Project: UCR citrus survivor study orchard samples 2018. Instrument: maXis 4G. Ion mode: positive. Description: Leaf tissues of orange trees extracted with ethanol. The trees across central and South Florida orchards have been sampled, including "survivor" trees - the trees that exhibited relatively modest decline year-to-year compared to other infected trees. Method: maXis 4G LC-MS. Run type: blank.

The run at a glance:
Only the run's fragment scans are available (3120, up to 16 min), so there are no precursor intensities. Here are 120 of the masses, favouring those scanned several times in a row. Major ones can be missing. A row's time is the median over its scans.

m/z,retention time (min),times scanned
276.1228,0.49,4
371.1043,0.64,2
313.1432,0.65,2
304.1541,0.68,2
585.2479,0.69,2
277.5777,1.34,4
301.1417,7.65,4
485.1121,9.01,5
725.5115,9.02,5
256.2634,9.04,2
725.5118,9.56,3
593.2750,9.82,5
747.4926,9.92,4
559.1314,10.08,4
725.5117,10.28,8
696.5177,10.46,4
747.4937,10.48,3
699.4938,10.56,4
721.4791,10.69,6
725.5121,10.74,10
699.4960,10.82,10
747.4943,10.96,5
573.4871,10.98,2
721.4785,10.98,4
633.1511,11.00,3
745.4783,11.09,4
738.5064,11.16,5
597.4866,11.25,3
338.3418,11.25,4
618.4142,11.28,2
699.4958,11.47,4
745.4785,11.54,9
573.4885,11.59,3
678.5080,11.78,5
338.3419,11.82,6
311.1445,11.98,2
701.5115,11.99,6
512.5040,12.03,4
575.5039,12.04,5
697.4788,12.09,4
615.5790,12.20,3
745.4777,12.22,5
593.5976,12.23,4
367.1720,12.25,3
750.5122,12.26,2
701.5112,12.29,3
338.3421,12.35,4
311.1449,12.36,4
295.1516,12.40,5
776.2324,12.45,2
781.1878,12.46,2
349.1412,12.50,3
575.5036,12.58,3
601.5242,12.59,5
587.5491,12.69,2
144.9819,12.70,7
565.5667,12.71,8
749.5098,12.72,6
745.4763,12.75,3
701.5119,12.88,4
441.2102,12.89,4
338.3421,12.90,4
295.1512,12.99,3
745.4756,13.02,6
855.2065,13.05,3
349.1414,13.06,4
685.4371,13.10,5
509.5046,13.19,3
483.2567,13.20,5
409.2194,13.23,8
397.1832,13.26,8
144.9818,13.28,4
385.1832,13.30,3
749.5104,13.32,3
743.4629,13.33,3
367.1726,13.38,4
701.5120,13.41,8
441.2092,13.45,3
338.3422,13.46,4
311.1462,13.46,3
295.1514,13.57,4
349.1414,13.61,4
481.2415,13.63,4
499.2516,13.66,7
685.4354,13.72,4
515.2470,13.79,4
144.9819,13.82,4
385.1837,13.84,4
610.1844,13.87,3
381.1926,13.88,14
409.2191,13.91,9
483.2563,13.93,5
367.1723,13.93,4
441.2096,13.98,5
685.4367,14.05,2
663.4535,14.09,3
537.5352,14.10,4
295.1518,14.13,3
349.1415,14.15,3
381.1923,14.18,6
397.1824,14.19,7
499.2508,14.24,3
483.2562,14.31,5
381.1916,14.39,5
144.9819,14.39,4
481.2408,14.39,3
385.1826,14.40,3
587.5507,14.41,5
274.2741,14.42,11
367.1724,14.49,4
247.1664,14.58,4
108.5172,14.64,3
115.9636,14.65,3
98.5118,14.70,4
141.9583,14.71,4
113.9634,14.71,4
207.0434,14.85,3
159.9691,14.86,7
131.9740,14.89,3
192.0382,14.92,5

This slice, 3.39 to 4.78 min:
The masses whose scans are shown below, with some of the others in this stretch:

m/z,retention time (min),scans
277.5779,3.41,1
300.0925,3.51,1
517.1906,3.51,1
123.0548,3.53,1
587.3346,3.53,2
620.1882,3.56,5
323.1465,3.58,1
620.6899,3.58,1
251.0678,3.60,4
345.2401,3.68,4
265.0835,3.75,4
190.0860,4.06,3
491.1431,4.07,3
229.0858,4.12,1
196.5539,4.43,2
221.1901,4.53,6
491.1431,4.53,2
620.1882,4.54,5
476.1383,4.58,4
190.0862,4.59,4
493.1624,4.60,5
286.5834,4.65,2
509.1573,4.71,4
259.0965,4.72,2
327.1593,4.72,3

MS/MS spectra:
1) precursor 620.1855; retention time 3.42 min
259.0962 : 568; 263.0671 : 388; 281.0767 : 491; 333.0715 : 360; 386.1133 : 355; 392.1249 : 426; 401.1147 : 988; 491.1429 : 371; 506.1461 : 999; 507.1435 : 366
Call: Losses from the precursor: C5H7NO3 to 491.1429.

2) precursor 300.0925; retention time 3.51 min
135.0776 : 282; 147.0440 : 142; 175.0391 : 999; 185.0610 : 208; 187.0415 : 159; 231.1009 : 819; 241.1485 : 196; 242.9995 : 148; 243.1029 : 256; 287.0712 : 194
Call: Ion formula probably C15H16NaO5+. What was isolated is the M+1 isotope of that ion. Estimated probability 0.62.

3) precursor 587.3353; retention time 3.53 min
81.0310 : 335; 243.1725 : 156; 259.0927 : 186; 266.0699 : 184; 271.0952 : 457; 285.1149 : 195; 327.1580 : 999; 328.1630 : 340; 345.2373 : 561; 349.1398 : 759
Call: Ion C35H48NaO6+, likely [M+Na]+ of C35H48O6; structure open. A better scan would help confirm this. Estimated probability 0.80.
Fragment ions:
349.1398 C20H22NaO4+
259.0927 C13H16NaO4+
243.1725 C15H24NaO+
81.0310 C3H6NaO+

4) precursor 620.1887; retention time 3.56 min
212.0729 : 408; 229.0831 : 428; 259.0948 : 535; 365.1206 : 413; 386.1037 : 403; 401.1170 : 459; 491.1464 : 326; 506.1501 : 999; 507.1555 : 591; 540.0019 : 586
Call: Losses from the precursor: C5H7NO3 to 491.1464.

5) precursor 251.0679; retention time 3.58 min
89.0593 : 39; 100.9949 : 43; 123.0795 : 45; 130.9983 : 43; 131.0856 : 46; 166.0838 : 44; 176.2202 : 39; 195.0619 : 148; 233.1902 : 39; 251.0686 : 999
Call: Ion formula probably C14H12NaO3+. May be an in-source fragment.

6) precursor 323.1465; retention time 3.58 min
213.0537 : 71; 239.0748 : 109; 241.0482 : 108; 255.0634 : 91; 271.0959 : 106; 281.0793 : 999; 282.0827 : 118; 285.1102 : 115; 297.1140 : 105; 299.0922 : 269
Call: Ion formula probably C15H24NaO6+. This spectrum alone may not be enough to confirm it. Much of the strong signal is not assigned to this ion.

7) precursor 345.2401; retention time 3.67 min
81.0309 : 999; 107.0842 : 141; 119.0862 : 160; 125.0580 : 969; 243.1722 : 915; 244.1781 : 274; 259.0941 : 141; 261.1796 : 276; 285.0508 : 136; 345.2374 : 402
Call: Ion formula probably C20H34NaO3+. A better scan would help confirm this. Estimated probability 0.81.
Fragment ions:
345.2374 C20H34NaO3+ precursor
243.1722 C15H24NaO+
125.0580 C5H10NaO2+
119.0862 C9H11+
81.0309 C3H6NaO+

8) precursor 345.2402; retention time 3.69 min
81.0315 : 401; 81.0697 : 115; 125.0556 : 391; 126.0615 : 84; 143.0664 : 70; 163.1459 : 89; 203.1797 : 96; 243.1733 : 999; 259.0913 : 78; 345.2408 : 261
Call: Ion formula probably C20H34NaO3+. A better scan would help confirm this. Estimated probability 0.81.
Fragment ions:
243.1733 C17H23O+
203.1797 C15H23+
81.0697 C6H9+
81.0315 C3H6NaO+

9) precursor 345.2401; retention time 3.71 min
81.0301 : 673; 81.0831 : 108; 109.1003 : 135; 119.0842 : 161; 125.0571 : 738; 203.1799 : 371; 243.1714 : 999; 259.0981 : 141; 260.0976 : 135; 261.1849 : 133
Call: Low-mass fragments fit 109.1003 C8H13+.

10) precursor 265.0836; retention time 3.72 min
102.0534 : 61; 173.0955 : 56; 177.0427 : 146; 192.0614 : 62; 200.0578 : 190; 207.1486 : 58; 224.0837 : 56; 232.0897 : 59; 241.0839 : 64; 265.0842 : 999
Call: Composition C15H14NaO3+; not identified further. This ion alone may not settle the call.

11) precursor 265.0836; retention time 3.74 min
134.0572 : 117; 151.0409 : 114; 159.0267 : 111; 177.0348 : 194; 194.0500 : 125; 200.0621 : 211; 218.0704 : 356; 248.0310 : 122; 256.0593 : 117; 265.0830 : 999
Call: Composition C15H14NaO3+; not identified further. This ion alone may not settle the call.

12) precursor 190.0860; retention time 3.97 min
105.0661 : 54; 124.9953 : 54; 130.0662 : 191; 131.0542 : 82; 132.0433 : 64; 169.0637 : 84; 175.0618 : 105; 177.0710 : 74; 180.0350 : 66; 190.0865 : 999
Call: Ion C11H12NO2+, likely [M+H]+ of C11H11NO2; structure open.

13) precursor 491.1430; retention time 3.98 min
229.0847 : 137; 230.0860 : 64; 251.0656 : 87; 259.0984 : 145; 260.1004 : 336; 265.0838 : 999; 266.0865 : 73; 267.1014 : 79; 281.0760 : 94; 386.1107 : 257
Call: Formula candidates: C24H24N2NaO8+, score 0.19.

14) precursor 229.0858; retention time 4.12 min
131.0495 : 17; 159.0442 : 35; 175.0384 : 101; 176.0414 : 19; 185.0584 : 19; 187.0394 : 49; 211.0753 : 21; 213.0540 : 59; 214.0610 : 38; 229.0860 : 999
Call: Composition C14H13O3+; not identified further. Estimated probability 1.00. Likely class: Coumarins and derivatives.
Fragment ions:
229.0860 C14H13O3+ precursor
213.0540 C13H9O3+ (loss of CH4)
211.0753 C14H11O2+ (loss of H2O)
187.0394 C11H7O3+ (loss of C3H6)
175.0384 C10H7O3+ (loss of C4H6)
159.0442 C10H7O2+ (loss of C4H6O)
131.0495 C9H7O+ (loss of C5H6O2)

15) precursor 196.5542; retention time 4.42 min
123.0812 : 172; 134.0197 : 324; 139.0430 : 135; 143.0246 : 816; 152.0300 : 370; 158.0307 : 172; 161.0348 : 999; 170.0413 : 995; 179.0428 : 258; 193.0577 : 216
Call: No confident match or formula.

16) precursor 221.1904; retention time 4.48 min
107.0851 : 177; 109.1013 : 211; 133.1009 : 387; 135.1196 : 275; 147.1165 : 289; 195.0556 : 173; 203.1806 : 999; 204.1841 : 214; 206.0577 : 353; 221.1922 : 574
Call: Losses from the precursor: H2O to 203.1806. Low-mass fragments fit 147.1165 C11H15+, 133.1009 C10H13+, 109.1013 C8H13+, 107.0851 C8H11+.

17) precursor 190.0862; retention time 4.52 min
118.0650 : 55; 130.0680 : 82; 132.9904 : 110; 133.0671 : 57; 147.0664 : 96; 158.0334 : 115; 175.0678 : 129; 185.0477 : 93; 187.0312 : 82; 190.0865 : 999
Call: Ion formula probably C11H12NO2+.

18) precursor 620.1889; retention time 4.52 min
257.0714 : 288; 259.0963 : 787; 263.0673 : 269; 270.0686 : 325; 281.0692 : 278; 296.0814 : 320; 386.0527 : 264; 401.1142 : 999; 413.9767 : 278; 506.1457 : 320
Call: Losses from the precursor: C12H20O10 to 296.0814.

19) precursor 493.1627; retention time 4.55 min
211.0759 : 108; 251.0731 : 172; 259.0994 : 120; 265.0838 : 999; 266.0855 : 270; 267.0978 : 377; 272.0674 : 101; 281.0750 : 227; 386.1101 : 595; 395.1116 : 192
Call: Ion C29H26NaO6+, likely [M+Na]+ of C29H26O6; structure open. A better scan would help confirm this. Estimated probability 0.77.
Fragment ions:
386.1101 C22H19NaO5+•
272.0674 C15H12O5+•
267.0978 C15H16NaO3+
265.0838 C15H14NaO3+
211.0759 C14H11O2+

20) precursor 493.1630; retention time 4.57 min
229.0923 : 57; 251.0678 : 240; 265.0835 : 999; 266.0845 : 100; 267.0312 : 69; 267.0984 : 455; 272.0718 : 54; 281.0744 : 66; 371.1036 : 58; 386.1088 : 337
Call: Ion C29H26NaO6+, likely [M+Na]+ of C29H26O6; structure open. A better scan would help confirm this. Estimated probability 0.77.
Fragment ions:
371.1036 C25H16NaO2+
267.0984 C15H16NaO3+
265.0835 C15H14NaO3+
251.0678 C14H12NaO3+

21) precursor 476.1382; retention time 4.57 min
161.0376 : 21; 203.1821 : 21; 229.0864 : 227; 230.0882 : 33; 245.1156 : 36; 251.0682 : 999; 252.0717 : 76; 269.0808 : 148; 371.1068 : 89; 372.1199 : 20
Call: Unassigned.

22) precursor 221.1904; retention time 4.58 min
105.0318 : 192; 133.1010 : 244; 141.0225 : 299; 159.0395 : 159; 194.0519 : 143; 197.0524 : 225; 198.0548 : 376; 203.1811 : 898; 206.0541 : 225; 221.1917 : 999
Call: Low-mass fragments fit 133.1010 C10H13+.

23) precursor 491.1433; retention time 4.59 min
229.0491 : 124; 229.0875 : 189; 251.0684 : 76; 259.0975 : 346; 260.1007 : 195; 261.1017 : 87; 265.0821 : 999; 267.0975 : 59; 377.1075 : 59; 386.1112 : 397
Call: Formula candidates: C24H24N2NaO8+, score 0.09.

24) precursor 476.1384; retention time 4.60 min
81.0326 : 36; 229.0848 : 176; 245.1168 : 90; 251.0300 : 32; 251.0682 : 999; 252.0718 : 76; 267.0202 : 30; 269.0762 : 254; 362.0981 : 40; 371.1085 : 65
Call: Not annotated.

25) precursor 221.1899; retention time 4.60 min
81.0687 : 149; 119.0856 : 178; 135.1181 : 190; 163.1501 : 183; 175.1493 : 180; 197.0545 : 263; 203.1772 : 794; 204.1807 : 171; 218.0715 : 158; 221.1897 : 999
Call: Composition C15H25O+; not identified further.

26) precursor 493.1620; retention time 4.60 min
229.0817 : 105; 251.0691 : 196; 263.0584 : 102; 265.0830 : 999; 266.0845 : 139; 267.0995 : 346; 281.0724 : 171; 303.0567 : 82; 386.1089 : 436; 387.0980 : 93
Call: Ion C29H26NaO6+, likely [M+Na]+ of C29H26O6; structure open. A better scan would help confirm this. Estimated probability 0.77.
Fragment ions:
387.0980 C25H16NaO3+
267.0995 C15H16NaO3+
265.0830 C15H14NaO3+

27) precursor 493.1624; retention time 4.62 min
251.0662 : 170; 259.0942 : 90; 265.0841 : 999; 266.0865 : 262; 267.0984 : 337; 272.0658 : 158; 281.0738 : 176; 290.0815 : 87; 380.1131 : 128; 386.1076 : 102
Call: Ion C29H26NaO6+, likely [M+Na]+ of C29H26O6; structure open. A better scan would help confirm this. Estimated probability 0.76.
Fragment ions:
272.0658 C13H13NaO5+•
267.0984 C15H16NaO3+
265.0841 C15H14NaO3+
259.0942 C13H16NaO4+

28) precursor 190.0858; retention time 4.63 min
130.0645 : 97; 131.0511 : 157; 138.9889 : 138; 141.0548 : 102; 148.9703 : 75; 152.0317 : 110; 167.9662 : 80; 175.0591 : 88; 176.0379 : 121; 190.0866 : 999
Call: Ion formula probably C11H12NO2+.

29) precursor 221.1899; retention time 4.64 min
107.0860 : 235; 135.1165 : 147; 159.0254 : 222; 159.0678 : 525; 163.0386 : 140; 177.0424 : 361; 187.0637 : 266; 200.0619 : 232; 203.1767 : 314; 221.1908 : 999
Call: Ion formula probably C15H25O+. Much of the strong signal is not assigned to this ion.

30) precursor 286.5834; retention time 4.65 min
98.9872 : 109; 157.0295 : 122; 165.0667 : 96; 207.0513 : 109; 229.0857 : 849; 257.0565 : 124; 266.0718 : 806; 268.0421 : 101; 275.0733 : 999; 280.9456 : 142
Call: Unknown.

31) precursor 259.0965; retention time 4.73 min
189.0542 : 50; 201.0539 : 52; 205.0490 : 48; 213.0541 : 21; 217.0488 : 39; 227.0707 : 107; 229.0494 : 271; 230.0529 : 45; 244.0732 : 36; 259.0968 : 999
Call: Composition C15H15O4+; not identified further. Estimated probability 1.00. Likely class: Coumarins and derivatives.
Fragment ions:
259.0968 C15H15O4+ precursor
244.0732 C14H12O4+•
229.0494 C13H9O4+ (loss of C2H6)
227.0707 C14H11O3+ (loss of CH4O)
217.0488 C12H9O4+ (loss of C3H6)
213.0541 C13H9O3+ (loss of C2H6O)
205.0490 C11H9O4+ (loss of C4H6)
201.0539 C12H9O3+ (loss of C3H6O)
189.0542 C11H9O3+ (loss of C4H6O)

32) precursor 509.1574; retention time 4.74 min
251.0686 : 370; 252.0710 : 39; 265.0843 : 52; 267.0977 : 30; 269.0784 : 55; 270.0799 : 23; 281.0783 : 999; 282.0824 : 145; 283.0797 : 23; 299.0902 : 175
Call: Ion C29H26NaO7+, likely [M+Na]+ of C29H26O7; structure open. A better scan would help confirm this. Estimated probability 0.85.
Fragment ions:
281.0783 C15H14NaO4+
269.0784 C14H14NaO4+
251.0686 C14H12NaO3+

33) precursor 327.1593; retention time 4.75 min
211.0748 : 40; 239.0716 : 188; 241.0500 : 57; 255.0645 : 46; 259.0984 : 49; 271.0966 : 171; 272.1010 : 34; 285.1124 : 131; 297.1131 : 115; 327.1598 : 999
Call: Ion C20H23O4+, likely [M+H]+ of C20H22O4; structure open. Estimated probability 0.99.
Possible structures for C20H22O4 [M+H]+ (probability):
Dentatin, C=CC(C)(C)c1c2c(c(OC)c3ccc(=O)oc13)C=CC(C)(C)O2: 0.29
C=CC(C)(C)c1c(OC)c2c(c3ccc(=O)oc13)OC(C)(C)C=C2: 0.17
none of these: 0.54
Fragment ions:
327.1598 C20H23O4+ precursor
297.1131 C18H17O4+ (loss of C2H6)
285.1124 C17H17O4+ (loss of C3H6)
271.0966 C16H15O4+ (loss of C4H8)
255.0645 C15H11O4+ (loss of C5H12)
241.0500 C14H9O4+ (loss of C6H14)
211.0748 C14H11O2+

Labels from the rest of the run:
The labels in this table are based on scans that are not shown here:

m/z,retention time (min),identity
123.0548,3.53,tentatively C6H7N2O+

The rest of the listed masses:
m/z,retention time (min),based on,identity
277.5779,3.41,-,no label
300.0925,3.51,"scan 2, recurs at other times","perhaps an isotope peak of C15H16NaO5+ (perhaps background, or a peak's tail)"
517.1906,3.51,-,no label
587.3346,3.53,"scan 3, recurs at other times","probably C35H48O6 [M+Na]+ (perhaps background, or a peak's tail)"
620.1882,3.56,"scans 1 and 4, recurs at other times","no label (perhaps background, or a peak's tail)"
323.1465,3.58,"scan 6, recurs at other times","tentatively C15H24NaO6+ (the spectrum may be mixed) (perhaps background, or a peak's tail)"
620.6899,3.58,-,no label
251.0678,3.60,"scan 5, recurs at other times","tentatively C14H12NaO3+ (perhaps background, or a peak's tail)"
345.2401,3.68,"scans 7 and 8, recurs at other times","tentatively C20H34NaO3+ (perhaps background, or a peak's tail)"
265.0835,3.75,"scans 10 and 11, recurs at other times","probably C15H14NaO3+ (perhaps background, or a peak's tail)"
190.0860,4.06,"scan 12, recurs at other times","probably C11H11NO2 [M+H]+ (perhaps background, or a peak's tail)"
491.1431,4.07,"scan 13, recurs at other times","no label (perhaps background, or a peak's tail)"
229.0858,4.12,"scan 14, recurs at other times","C14H13O3+ (perhaps background, or a peak's tail)"
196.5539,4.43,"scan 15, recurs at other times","no label (perhaps background, or a peak's tail)"
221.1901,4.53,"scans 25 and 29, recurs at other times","probably C15H25O+ (perhaps background, or a peak's tail)"
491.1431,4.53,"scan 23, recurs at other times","no label (perhaps background, or a peak's tail)"
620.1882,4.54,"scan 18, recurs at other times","no label (perhaps background, or a peak's tail)"
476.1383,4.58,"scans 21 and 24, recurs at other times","no label (perhaps background, or a peak's tail)"
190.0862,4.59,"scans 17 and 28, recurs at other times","tentatively C11H12NO2+ (perhaps background, or a peak's tail)"
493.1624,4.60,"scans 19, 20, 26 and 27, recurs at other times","probably C29H26O6 [M+Na]+ (perhaps background, or a peak's tail)"
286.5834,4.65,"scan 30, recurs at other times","no label (perhaps background, or a peak's tail)"
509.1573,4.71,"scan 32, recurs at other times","probably C29H26O7 [M+Na]+ (perhaps background, or a peak's tail)"
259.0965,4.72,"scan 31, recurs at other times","C15H15O4+ (perhaps background, or a peak's tail)"
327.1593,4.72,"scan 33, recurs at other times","probably C20H22O4 [M+H]+ (perhaps background, or a peak's tail)"